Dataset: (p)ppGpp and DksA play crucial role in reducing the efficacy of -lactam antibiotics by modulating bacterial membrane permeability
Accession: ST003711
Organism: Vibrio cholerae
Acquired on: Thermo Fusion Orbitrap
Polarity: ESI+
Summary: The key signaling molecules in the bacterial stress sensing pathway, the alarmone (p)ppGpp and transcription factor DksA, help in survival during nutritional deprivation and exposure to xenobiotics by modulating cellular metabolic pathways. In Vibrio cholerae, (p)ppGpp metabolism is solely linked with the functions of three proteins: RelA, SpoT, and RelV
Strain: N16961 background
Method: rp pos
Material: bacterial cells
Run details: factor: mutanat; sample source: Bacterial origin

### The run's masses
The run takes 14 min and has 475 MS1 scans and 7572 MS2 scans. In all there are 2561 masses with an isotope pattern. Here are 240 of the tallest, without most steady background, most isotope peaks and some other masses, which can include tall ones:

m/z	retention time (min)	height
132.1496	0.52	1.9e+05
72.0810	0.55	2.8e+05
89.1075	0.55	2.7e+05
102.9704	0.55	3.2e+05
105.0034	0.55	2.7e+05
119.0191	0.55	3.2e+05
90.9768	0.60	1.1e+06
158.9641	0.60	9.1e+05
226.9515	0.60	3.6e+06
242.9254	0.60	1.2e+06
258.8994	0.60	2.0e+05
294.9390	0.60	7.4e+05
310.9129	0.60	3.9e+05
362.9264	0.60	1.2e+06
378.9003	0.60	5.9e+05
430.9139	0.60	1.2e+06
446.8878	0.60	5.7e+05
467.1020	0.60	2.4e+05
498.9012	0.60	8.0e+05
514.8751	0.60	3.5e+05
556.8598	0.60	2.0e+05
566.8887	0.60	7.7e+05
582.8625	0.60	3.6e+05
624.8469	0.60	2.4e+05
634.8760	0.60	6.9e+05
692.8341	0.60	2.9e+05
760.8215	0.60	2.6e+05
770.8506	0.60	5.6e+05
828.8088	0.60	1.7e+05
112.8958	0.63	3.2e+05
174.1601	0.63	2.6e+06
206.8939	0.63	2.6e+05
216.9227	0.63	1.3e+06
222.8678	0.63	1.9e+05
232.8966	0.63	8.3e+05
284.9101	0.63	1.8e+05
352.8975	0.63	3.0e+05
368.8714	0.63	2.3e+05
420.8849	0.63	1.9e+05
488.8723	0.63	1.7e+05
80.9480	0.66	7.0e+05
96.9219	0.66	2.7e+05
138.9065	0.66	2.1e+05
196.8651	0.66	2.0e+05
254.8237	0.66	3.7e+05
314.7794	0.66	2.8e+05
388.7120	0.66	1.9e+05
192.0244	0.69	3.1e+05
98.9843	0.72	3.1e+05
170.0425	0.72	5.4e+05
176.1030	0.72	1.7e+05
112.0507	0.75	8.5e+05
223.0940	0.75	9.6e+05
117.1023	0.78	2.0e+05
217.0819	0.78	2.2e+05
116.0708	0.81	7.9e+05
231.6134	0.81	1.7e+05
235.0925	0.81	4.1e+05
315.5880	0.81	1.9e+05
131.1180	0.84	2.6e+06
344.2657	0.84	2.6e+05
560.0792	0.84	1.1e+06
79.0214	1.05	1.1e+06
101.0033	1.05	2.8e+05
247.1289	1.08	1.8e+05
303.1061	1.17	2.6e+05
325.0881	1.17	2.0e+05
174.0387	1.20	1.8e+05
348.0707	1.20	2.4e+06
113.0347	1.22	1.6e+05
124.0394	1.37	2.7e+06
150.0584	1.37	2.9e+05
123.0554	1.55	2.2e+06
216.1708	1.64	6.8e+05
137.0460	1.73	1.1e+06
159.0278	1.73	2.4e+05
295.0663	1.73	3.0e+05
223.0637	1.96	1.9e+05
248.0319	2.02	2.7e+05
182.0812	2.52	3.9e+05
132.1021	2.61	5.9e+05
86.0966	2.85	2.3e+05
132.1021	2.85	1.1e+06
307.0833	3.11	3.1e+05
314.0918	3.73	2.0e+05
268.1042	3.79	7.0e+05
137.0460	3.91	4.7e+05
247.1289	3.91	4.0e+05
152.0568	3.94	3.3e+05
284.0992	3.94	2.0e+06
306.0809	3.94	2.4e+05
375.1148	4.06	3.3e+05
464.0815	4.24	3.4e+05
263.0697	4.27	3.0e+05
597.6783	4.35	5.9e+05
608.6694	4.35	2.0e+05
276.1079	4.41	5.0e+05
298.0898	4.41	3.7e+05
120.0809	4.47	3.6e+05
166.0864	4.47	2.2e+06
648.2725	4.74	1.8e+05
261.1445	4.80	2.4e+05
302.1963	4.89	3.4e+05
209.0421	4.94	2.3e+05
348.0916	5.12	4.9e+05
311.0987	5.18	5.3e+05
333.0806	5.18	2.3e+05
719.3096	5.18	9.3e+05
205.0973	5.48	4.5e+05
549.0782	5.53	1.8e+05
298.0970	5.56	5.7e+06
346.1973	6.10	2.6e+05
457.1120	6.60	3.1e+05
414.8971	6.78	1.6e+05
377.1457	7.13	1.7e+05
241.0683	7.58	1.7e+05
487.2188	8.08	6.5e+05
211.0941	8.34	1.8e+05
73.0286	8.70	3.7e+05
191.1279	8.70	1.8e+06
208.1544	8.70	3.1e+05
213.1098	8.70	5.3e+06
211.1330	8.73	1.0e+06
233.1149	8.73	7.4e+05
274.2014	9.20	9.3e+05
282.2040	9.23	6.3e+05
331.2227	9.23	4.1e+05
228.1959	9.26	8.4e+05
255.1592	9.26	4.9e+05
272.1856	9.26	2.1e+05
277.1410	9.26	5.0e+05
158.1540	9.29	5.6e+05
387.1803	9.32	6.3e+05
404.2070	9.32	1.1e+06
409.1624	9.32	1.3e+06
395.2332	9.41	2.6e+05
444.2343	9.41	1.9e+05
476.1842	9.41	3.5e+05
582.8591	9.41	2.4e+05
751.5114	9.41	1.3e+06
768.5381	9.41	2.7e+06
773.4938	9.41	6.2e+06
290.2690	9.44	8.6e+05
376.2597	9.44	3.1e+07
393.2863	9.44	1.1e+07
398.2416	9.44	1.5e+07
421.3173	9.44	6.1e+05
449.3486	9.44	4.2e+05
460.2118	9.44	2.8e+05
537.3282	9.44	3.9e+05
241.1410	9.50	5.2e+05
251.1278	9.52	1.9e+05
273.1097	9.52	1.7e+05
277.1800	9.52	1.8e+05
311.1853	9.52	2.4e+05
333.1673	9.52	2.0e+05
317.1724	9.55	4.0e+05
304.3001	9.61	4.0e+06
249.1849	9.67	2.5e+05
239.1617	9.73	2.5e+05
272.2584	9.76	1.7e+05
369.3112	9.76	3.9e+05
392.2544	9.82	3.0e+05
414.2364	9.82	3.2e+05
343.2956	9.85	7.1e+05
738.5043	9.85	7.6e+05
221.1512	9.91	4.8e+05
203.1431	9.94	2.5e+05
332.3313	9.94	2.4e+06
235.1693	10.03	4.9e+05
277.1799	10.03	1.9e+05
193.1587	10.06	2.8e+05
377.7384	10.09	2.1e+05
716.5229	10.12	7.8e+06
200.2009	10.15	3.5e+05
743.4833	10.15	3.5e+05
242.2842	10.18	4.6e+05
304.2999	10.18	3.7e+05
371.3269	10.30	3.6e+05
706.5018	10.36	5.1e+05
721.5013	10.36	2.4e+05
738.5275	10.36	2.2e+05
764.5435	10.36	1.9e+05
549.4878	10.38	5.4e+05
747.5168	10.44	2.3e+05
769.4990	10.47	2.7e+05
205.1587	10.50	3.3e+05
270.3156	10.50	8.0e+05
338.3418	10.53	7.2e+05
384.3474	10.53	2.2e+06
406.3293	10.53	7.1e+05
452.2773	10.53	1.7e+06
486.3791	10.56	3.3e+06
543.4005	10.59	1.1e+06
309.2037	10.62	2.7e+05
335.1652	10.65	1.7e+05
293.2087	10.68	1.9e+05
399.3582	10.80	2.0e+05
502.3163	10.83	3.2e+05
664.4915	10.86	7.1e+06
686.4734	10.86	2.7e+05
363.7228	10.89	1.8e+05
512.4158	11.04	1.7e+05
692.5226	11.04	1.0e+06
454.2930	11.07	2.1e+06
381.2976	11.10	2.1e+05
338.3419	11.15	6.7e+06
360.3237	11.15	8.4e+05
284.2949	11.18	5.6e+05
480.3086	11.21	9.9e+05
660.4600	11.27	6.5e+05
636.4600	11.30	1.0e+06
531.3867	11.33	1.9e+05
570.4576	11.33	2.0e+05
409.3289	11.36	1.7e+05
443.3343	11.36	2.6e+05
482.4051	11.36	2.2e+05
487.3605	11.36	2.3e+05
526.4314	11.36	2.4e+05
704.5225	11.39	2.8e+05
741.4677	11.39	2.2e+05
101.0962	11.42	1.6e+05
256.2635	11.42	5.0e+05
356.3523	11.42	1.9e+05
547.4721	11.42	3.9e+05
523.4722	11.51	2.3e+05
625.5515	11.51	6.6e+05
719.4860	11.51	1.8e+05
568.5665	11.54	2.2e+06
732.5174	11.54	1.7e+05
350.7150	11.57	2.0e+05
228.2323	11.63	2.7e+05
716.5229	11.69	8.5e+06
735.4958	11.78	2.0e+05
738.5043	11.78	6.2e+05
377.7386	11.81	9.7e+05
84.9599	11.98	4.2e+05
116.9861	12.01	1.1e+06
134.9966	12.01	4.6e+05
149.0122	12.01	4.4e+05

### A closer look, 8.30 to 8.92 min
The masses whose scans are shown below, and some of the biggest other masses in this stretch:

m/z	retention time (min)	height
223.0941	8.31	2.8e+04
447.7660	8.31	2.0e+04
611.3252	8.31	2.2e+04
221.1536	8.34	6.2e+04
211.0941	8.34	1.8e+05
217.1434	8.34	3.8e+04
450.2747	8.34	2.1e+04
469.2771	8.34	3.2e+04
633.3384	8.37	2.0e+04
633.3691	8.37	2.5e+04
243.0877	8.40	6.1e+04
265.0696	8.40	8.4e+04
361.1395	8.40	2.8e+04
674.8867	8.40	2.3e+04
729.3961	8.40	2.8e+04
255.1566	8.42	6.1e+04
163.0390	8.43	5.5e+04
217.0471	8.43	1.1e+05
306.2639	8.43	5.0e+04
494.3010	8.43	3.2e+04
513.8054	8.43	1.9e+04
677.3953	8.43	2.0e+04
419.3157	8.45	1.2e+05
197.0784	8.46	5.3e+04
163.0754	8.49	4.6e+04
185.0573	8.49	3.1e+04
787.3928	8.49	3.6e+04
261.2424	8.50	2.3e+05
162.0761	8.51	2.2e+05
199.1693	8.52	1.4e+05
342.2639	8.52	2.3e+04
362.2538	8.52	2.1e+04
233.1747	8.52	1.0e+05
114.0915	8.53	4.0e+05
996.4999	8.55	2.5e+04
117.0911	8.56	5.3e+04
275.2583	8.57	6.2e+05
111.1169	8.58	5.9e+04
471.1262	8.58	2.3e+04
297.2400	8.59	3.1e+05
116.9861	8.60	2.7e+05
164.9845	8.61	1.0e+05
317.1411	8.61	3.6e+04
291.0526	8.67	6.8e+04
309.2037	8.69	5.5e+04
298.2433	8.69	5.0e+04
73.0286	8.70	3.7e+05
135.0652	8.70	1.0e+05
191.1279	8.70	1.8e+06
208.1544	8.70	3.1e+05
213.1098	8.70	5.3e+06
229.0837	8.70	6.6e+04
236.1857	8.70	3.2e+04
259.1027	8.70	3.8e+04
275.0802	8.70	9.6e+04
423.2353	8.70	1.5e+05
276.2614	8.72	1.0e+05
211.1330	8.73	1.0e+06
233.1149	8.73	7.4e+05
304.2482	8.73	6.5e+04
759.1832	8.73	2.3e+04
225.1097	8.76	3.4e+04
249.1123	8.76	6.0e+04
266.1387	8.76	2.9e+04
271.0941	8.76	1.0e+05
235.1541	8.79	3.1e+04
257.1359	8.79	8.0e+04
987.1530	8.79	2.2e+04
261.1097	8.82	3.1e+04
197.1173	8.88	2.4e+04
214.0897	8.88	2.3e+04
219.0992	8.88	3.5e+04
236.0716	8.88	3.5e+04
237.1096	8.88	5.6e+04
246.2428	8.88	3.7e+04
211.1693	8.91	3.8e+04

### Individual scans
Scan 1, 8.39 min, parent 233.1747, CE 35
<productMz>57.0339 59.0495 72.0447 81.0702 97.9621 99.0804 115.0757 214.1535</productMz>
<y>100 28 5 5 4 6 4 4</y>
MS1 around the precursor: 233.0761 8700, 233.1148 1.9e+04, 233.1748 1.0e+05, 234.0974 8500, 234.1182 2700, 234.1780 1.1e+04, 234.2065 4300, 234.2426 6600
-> Composition C12H25O4+; not identified further. Confidence 0.98.
Structure candidates, most likely first:
  0.05 C=CCOCC(C)OCC(C)OCC(C)O as [M+H]+
  0.05 Tetrapropylene glycol, CC(O)COC(C)COC(C)COC(C)CO as [M+H-H2O]+
  0.90 none of these
Annotated peaks:
  99.0804 C6H11O+
  81.0702 C6H9+
  59.0495 C3H7O+
  57.0339 C3H5O+

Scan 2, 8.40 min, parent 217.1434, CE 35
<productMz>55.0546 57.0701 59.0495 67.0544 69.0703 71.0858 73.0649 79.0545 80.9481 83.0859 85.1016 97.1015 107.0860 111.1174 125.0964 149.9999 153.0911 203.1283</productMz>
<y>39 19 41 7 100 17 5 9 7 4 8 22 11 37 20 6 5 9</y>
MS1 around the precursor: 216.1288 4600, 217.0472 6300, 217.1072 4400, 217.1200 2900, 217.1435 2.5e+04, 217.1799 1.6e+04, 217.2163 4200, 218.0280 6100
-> Likely formula C11H20O4 ([M+H]+, ion C11H21O4+). Confidence 0.98.
Annotated peaks:
  203.1283 C10H19O4+
  153.0911 C9H13O2+
  125.0964 C8H13O+
  111.1174 C8H15+
  107.0860 C8H11+
  97.1015 C7H13+
  85.1016 C6H13+
  83.0859 C6H11+
  79.0545 C6H7+
  73.0649 C4H9O+
  71.0858 C5H11+
  69.0703 C5H9+
  67.0544 C5H7+
  59.0495 C3H7O+
  57.0701 C4H9+
  55.0546 C4H7+

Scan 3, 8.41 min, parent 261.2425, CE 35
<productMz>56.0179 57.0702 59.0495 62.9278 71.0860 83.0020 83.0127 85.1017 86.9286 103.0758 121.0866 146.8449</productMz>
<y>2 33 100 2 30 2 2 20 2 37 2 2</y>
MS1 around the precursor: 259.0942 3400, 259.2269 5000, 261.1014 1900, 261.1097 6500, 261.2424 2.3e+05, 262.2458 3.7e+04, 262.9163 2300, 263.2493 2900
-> Likely formula C15H32O3 ([M+H]+, ion C15H33O3+). Confidence 0.97.
Structure candidates for C15H32O3 [M+H]+, most likely first:
  0.45 1-[2-(2-methoxyethoxy)ethoxy]decane, CCCCCCCCCCOCCOCCOC
  0.55 none of these
Annotated peaks:
  103.0758 C5H11O2+
  85.1017 C6H13+
  71.0860 C5H11+
  59.0495 C3H7O+
  57.0702 C4H9+

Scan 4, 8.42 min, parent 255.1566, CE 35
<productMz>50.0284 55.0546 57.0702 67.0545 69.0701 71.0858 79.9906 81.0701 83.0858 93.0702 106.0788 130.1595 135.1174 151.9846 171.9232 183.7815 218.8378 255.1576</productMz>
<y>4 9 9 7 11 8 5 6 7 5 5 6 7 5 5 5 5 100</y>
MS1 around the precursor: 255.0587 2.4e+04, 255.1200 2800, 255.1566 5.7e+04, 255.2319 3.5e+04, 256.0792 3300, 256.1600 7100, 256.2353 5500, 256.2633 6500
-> Composition C12H24NaO4+; not identified further. Another ion of the same compound would help confirm this. Confidence 0.96.
Annotated peaks:
  255.1576 C12H24NaO4+ (precursor)
  135.1174 C10H15+
  106.0788 C8H10+•
  93.0702 C7H9+
  83.0858 C6H11+
  81.0701 C6H9+
  71.0858 C5H11+
  69.0701 C5H9+
  67.0545 C5H7+
  57.0702 C4H9+
  55.0546 C4H7+

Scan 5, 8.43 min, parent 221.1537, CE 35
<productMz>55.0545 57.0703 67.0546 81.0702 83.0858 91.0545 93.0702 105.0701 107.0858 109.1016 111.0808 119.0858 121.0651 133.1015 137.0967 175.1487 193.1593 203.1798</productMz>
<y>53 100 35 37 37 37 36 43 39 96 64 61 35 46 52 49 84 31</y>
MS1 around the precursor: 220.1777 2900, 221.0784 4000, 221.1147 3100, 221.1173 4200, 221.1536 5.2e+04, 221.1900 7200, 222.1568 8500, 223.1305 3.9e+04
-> Composition C14H21O2+; not identified further. Confidence 1.00.
Annotated peaks:
  193.1593 C13H21O+
  175.1487 C13H19+
  137.0967 C9H13O+
  133.1015 C10H13+
  121.0651 C8H9O+
  119.0858 C9H11+
  111.0808 C7H11O+
  109.1016 C8H13+
  107.0858 C8H11+
  105.0701 C8H9+
  93.0702 C7H9+
  91.0545 C7H7+
  83.0858 C6H11+
  81.0702 C6H9+
  67.0546 C5H7+
  57.0703 C4H9+
  55.0545 C4H7+

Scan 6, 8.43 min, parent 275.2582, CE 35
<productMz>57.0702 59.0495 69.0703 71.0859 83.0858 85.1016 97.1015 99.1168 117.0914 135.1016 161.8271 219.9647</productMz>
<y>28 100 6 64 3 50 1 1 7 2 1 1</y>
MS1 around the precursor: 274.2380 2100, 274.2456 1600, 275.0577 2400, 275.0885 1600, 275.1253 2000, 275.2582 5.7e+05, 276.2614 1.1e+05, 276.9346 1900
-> Likely formula C16H34O3 ([M+H]+, ion C16H35O3+). Confidence 0.99.
Structure candidates for C16H34O3 [M+H]+, most likely first:
  0.11 1-(1-decoxypropan-2-yloxy)propan-2-ol, CCCCCCCCCCOCC(C)OCC(C)O
  0.08 CC(C)CCCC(C)CCOCC(C)OCC(C)O (in silico)
  0.81 none of these
Annotated peaks:
  117.0914 C6H13O2+
  85.1016 C6H13+
  71.0859 C5H11+
  69.0703 C5H9+
  59.0495 C3H7O+
  57.0702 C4H9+

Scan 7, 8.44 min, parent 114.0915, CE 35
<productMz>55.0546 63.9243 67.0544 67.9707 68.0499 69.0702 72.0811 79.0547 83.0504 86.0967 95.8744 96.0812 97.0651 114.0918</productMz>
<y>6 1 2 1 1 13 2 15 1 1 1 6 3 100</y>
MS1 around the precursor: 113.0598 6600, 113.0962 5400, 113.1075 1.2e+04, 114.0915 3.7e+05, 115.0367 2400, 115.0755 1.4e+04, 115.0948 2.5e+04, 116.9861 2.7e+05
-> Composition C6H12NO+; not identified further. Confidence 1.00.
Annotated peaks:
  114.0918 C6H12NO+ (precursor)
  97.0651 C6H9O+
  96.0812 C6H10N+
  86.0967 C5H12N+
  83.0504 C5H7O+
  79.0547 C6H7+
  72.0811 C4H10N+
  69.0702 C5H9+
  68.0499 C4H6N+
  67.0544 C5H7+
  55.0546 C4H7+

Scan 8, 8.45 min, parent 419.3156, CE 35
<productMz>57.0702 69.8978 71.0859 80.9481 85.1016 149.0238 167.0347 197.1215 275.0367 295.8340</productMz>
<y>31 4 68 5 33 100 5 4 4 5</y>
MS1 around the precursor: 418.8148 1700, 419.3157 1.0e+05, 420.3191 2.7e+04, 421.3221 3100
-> Level 4: C26H42O4 | [M+H]+.
Annotated peaks:
  167.0347 C8H7O4+
  149.0238 C8H5O3+
  85.1016 C6H13+
  71.0859 C5H11+
  57.0702 C4H9+

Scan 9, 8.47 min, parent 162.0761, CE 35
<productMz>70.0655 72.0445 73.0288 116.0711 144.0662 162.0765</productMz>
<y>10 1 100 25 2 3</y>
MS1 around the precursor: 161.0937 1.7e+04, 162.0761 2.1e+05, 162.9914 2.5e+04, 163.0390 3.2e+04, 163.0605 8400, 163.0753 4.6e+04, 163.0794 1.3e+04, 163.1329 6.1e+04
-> Composition C6H12NO4+; not identified further. Confidence 0.99.
Annotated peaks:
  162.0765 C6H12NO4+ (precursor)
  116.0711 C5H10NO2+
  73.0288 C3H5O2+
  70.0655 C4H8N+

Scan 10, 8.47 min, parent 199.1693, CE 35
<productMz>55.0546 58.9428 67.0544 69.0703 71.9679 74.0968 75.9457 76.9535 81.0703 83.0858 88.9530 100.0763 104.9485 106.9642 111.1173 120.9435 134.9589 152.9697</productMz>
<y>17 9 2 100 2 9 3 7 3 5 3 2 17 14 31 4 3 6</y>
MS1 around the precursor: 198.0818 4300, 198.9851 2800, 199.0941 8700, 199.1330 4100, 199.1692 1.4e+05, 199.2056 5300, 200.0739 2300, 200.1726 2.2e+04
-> Composition C12H23O2+; not identified further. Confidence 1.00.
Annotated peaks:
  111.1173 C8H15+
  83.0858 C6H11+
  69.0703 C5H9+
  55.0546 C4H7+

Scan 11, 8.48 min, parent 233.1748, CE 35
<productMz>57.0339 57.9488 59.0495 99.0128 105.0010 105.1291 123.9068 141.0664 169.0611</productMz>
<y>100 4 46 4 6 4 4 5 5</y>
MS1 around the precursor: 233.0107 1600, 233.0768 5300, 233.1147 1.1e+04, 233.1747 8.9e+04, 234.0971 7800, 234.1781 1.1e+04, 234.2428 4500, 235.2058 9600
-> Composition C12H25O4+; not identified further. Confidence 0.98.
Structure candidates, most likely first:
  0.05 C=CCOCC(C)OCC(C)OCC(C)O as [M+H]+
  0.05 Tetrapropylene glycol, CC(O)COC(C)COC(C)COC(C)CO as [M+H-H2O]+
  0.90 none of these
Annotated peaks:
  59.0495 C3H7O+
  57.0339 C3H5O+

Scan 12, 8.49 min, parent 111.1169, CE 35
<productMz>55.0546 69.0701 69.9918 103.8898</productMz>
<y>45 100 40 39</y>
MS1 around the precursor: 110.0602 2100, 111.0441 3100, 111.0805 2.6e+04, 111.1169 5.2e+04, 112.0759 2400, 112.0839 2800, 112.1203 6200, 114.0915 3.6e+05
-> Composition C8H15+; not identified further. Confidence 1.00.
Annotated peaks:
  69.0701 C5H9+
  55.0546 C4H7+

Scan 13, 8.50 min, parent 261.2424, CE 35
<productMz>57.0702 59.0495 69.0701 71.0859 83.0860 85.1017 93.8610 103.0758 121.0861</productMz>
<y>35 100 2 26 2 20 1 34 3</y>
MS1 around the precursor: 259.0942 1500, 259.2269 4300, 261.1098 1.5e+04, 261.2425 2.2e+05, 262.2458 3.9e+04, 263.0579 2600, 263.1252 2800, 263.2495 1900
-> Likely formula C15H32O3 ([M+H]+, ion C15H33O3+). Confidence 0.97.
Structure candidates for C15H32O3 [M+H]+, most likely first:
  0.45 1-[2-(2-methoxyethoxy)ethoxy]decane, CCCCCCCCCCOCCOCCOC
  0.55 none of these
Annotated peaks:
  103.0758 C5H11O2+
  85.1017 C6H13+
  71.0859 C5H11+
  59.0495 C3H7O+
  57.0702 C4H9+

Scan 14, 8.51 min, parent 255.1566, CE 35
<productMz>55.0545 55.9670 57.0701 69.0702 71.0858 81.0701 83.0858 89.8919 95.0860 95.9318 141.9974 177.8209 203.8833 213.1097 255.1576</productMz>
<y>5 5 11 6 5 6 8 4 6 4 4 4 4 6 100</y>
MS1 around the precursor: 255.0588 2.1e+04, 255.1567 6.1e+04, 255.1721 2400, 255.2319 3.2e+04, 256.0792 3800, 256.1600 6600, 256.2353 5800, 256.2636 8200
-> Composition C12H24NaO4+; not identified further. Another ion of the same compound would help confirm this. Confidence 0.96.
Annotated peaks:
  255.1576 C12H24NaO4+ (precursor)
  95.0860 C7H11+
  83.0858 C6H11+
  81.0701 C6H9+
  71.0858 C5H11+
  69.0702 C5H9+
  57.0701 C4H9+
  55.0545 C4H7+

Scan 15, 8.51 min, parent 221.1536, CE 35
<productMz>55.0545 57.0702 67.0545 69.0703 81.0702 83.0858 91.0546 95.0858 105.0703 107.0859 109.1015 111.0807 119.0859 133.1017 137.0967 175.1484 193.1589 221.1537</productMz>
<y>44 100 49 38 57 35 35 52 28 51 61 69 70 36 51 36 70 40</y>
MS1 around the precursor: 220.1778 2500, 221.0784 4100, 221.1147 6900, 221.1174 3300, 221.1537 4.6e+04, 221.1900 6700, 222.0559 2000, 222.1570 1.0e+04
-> Composition C14H21O2+; not identified further. Confidence 1.00.
Annotated peaks:
  221.1537 C14H21O2+ (precursor)
  193.1589 C13H21O+
  175.1484 C13H19+
  137.0967 C9H13O+
  133.1017 C10H13+
  119.0859 C9H11+
  111.0807 C7H11O+
  109.1015 C8H13+
  107.0859 C8H11+
  105.0703 C8H9+
  95.0858 C7H11+
  91.0546 C7H7+
  83.0858 C6H11+
  81.0702 C6H9+
  69.0703 C5H9+
  67.0545 C5H7+
  57.0702 C4H9+
  55.0545 C4H7+

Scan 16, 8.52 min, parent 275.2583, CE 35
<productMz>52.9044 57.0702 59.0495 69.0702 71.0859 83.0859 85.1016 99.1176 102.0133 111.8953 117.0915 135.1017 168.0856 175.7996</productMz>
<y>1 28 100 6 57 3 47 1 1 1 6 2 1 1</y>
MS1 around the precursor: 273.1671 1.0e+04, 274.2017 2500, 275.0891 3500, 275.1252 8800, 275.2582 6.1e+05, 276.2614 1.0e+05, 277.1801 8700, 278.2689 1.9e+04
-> Likely formula C16H34O3 ([M+H]+, ion C16H35O3+). Confidence 0.99.
Structure candidates for C16H34O3 [M+H]+, most likely first:
  0.11 1-(1-decoxypropan-2-yloxy)propan-2-ol, CCCCCCCCCCOCC(C)OCC(C)O
  0.08 CC(C)CCCC(C)CCOCC(C)OCC(C)O (in silico)
  0.81 none of these
Annotated peaks:
  117.0915 C6H13O2+
  85.1016 C6H13+
  71.0859 C5H11+
  69.0702 C5H9+
  59.0495 C3H7O+
  57.0702 C4H9+

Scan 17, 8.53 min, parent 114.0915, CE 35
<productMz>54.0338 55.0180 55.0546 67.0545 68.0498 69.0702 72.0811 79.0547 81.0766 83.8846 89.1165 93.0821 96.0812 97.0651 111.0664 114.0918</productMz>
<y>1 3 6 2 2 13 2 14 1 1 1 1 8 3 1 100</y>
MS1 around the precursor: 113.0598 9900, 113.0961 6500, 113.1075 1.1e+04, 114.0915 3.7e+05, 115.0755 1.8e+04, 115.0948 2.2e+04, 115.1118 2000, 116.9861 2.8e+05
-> Composition C6H12NO+; not identified further. Confidence 1.00.
Annotated peaks:
  114.0918 C6H12NO+ (precursor)
  97.0651 C6H9O+
  96.0812 C6H10N+
  79.0547 C6H7+
  72.0811 C4H10N+
  69.0702 C5H9+
  68.0498 C4H6N+
  67.0545 C5H7+
  55.0546 C4H7+
  55.0180 C3H3O+
  54.0338 C3H4N+

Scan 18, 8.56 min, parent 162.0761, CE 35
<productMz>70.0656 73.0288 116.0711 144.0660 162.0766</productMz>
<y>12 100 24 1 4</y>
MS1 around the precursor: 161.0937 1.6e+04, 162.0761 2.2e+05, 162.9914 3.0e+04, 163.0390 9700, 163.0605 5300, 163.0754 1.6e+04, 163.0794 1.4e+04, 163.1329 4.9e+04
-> Composition C6H12NO4+; not identified further. Confidence 0.99.
Annotated peaks:
  162.0766 C6H12NO4+ (precursor)
  116.0711 C5H10NO2+
  73.0288 C3H5O2+
  70.0656 C4H8N+

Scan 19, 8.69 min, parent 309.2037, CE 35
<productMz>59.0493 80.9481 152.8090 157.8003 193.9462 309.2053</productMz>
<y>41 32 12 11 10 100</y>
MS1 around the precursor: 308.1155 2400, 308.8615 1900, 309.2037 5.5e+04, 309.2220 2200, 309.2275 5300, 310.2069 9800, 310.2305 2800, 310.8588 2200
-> Composition C16H30NaO4+; not identified further. Another ion of the same compound would help confirm this.

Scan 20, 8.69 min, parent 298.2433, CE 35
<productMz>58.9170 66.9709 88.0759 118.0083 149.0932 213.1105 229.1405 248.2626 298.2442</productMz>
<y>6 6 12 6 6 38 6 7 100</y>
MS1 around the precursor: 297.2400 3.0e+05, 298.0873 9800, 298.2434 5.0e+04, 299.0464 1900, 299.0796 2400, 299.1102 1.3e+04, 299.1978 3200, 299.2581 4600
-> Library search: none. No formula scored well. Low-mass fragments fit 88.0759 C4H10NO+.

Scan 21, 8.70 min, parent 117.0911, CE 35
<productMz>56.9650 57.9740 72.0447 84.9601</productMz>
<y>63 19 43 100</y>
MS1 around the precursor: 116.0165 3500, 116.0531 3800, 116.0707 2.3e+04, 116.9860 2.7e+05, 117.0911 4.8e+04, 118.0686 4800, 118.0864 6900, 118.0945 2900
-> Likely formula C6H12O2 ([M+H]+, ion C6H13O2+). Much of the strong signal is not assigned to this ion. The spectrum may be mixed.

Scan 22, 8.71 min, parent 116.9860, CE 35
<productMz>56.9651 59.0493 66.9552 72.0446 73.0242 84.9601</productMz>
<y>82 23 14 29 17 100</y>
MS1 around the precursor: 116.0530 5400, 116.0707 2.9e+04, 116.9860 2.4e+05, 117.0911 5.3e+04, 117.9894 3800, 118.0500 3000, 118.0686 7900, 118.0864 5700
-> Likely inorganic or metal-containing ion. This scan alone may not settle the call. Confidence 0.78.

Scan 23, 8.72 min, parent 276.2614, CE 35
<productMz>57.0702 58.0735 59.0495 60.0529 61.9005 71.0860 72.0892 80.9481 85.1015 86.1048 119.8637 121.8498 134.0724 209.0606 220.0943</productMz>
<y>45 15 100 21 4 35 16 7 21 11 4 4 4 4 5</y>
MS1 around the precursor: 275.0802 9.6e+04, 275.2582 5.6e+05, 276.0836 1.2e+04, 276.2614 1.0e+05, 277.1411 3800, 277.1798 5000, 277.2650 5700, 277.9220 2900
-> Likely formula C16H34O3 ([M+H]+, ion C16H35O3+). The selected precursor is its M+1 isotope peak. Confidence 0.92.

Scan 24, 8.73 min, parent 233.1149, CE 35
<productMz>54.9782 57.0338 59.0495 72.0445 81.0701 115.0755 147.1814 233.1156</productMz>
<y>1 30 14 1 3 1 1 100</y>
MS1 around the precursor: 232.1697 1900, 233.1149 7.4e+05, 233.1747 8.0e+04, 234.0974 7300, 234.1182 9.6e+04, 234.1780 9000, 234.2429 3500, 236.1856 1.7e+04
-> Composition C12H18NaO3+; not identified further. Another ion of the same compound would help confirm this. Confidence 0.97.
Annotated peaks:
  233.1156 C12H18NaO3+ (precursor)
  115.0755 C6H11O2+
  81.0701 C6H9+
  59.0495 C3H7O+
  57.0338 C3H5O+

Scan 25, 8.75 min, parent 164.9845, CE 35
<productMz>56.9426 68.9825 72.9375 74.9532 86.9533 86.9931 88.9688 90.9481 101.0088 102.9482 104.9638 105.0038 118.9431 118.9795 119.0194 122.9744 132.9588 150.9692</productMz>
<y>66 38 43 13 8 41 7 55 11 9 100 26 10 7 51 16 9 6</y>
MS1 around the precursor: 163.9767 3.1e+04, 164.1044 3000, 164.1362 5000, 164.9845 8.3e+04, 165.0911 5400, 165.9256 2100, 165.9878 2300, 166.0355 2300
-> Likely inorganic or metal-containing ion. Confidence 0.80.

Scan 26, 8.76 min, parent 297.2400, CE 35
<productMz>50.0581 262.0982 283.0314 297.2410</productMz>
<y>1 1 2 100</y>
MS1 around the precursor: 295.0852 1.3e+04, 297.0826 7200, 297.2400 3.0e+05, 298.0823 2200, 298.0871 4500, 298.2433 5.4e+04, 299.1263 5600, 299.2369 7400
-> Composition C16H34NaO3+; not identified further. Another ion of the same compound would help confirm this.

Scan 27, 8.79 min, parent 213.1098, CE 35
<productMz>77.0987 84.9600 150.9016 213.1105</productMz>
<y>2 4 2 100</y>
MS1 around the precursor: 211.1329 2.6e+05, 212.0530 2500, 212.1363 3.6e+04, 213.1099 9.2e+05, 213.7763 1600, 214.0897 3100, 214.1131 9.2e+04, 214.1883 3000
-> Composition C9H18NaO4+; not identified further. Another ion of the same compound would help confirm this.

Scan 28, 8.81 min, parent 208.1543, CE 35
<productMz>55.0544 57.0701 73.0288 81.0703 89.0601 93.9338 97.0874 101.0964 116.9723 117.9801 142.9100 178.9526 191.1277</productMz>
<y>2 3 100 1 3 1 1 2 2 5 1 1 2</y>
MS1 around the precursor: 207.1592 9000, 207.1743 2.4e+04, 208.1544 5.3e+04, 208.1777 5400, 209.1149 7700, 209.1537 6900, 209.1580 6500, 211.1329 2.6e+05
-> Comes out with scan 27, and together they fit one molecule, C9H18O4, as [M+Na]+ there and [M+NH4]+ here. [M+NH4]+ of C9H18O4; best candidate, uncertain: 2-(2-butoxyethoxy)ethyl formate, CCCCOCCOCCOC=O. Confidence 0.68.
Structure candidates for C9H18O4 [M+NH4]+, most likely first:
  0.68 2-(2-butoxyethoxy)ethyl formate, CCCCOCCOCCOC=O
  0.32 none of these
Annotated peaks:
  73.0288 C3H5O2+

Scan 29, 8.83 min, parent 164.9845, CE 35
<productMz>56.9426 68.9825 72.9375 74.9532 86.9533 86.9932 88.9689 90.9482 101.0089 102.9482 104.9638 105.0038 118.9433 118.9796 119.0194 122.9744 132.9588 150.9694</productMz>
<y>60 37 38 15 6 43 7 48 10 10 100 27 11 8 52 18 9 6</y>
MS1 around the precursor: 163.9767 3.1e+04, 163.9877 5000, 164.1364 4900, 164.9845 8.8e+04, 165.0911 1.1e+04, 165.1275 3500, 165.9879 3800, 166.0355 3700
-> Likely inorganic or metal-containing ion. Confidence 0.80.

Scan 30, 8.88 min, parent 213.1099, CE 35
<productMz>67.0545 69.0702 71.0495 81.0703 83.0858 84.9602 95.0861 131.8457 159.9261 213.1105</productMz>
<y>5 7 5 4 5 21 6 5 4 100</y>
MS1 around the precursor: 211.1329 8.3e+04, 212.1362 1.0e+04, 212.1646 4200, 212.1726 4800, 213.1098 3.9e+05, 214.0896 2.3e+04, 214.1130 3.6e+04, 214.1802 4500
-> Elutes with scan 28, and the two masses fit one molecule, C9H18O4, as [M+NH4]+ there and [M+Na]+ here. So this ion is probably C9H18NaO4+.
Annotated peaks:
  213.1105 C9H18NaO4+ (precursor)
  95.0861 C7H11+
  83.0858 C6H11+
  81.0703 C6H9+
  71.0495 C4H7O+
  69.0702 C5H9+
  67.0545 C5H7+

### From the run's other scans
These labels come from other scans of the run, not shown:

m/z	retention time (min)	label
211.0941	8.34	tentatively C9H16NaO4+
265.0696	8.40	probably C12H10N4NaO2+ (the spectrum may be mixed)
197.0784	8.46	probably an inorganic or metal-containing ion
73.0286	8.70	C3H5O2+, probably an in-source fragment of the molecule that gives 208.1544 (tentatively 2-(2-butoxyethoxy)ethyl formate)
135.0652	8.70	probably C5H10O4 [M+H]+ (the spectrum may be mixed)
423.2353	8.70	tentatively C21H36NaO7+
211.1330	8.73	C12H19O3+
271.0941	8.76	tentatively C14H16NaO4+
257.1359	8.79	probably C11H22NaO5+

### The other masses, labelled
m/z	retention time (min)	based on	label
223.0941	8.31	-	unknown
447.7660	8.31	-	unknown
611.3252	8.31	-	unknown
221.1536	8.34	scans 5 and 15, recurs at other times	C14H21O2+ (perhaps background, or a peak's tail)
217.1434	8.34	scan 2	probably C11H20O4 [M+H]+
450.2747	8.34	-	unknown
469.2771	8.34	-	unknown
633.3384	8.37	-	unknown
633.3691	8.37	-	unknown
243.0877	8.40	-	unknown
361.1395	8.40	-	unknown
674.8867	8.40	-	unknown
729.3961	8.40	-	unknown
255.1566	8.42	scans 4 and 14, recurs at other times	probably C12H24NaO4+ (perhaps background, or a peak's tail)
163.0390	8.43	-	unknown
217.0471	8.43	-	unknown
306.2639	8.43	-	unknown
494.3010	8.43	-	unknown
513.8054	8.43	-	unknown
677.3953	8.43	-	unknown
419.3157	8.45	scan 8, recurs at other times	probably C26H42O4 [M+H]+ (perhaps background, or a peak's tail)
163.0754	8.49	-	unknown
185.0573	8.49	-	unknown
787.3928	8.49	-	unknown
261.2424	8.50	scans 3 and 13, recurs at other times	probably C15H32O3 [M+H]+ (perhaps background, or a peak's tail)
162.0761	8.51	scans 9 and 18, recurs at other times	C6H12NO4+ (perhaps background, or a peak's tail)
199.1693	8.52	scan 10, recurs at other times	C12H23O2+ (perhaps background, or a peak's tail)
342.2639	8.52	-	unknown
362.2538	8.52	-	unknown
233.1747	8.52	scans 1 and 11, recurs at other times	C12H25O4+ (perhaps background, or a peak's tail)
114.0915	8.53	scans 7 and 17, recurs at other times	C6H12NO+ (perhaps background, or a peak's tail)
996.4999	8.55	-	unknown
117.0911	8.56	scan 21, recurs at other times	probably C6H12O2 [M+H]+ (the spectrum may be mixed) (perhaps background, or a peak's tail)
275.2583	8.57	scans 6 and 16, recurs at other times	probably C16H34O3 [M+H]+ (perhaps background, or a peak's tail)
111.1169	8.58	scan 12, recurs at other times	C8H15+ (perhaps background, or a peak's tail)
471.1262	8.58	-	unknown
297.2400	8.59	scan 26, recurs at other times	probably C16H34NaO3+ (perhaps background, or a peak's tail)
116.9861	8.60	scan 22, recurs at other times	probably an inorganic or metal-containing ion (perhaps background, or a peak's tail)
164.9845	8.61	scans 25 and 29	probably an inorganic or metal-containing ion
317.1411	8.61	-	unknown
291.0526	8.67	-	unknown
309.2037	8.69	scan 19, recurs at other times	probably C16H30NaO4+ (perhaps background, or a peak's tail)
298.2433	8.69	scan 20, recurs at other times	unknown (perhaps background, or a peak's tail)
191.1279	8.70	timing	probably [M+H]+ of the molecule that gives 208.1544 (tentatively 2-(2-butoxyethoxy)ethyl formate)
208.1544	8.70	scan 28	tentatively 2-(2-butoxyethoxy)ethyl formate, C9H18O4 [M+NH4]+
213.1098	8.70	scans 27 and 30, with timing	probably [M+Na]+ of the molecule that gives 208.1544 (tentatively 2-(2-butoxyethoxy)ethyl formate)
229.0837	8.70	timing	probably [M+K]+ of the molecule that gives 208.1544 (tentatively 2-(2-butoxyethoxy)ethyl formate)
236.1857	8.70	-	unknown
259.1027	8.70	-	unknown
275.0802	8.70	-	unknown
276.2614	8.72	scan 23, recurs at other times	perhaps an isotope peak of C16H35O3+ (perhaps background, or a peak's tail)
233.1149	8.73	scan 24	probably C12H18NaO3+
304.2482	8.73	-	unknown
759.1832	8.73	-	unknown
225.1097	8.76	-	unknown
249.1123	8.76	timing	probably [M+H]+ of the molecule that gives 271.0941 (tentatively C14H16O4)
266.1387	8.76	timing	probably [M+NH4]+ of the molecule that gives 271.0941 (tentatively C14H16O4)
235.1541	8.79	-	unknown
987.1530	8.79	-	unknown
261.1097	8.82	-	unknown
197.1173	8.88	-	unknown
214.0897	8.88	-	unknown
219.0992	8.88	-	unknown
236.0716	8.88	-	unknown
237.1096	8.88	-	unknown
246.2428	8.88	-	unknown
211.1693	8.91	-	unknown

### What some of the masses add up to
- At 8.70 min, 5 masses probably come from one molecule, tentatively 2-(2-butoxyethoxy)ethyl formate (C9H18O4): 208.1544 [M+NH4]+, 191.1279 [M+H]+, 213.1098 [M+Na]+, 229.0837 [M+K]+ and 73.0286 fragment.
- At 8.76 min, 3 masses probably come from one molecule, C14H16O4: 271.0941 [M+Na]+, 249.1123 [M+H]+ and 266.1387 [M+NH4]+.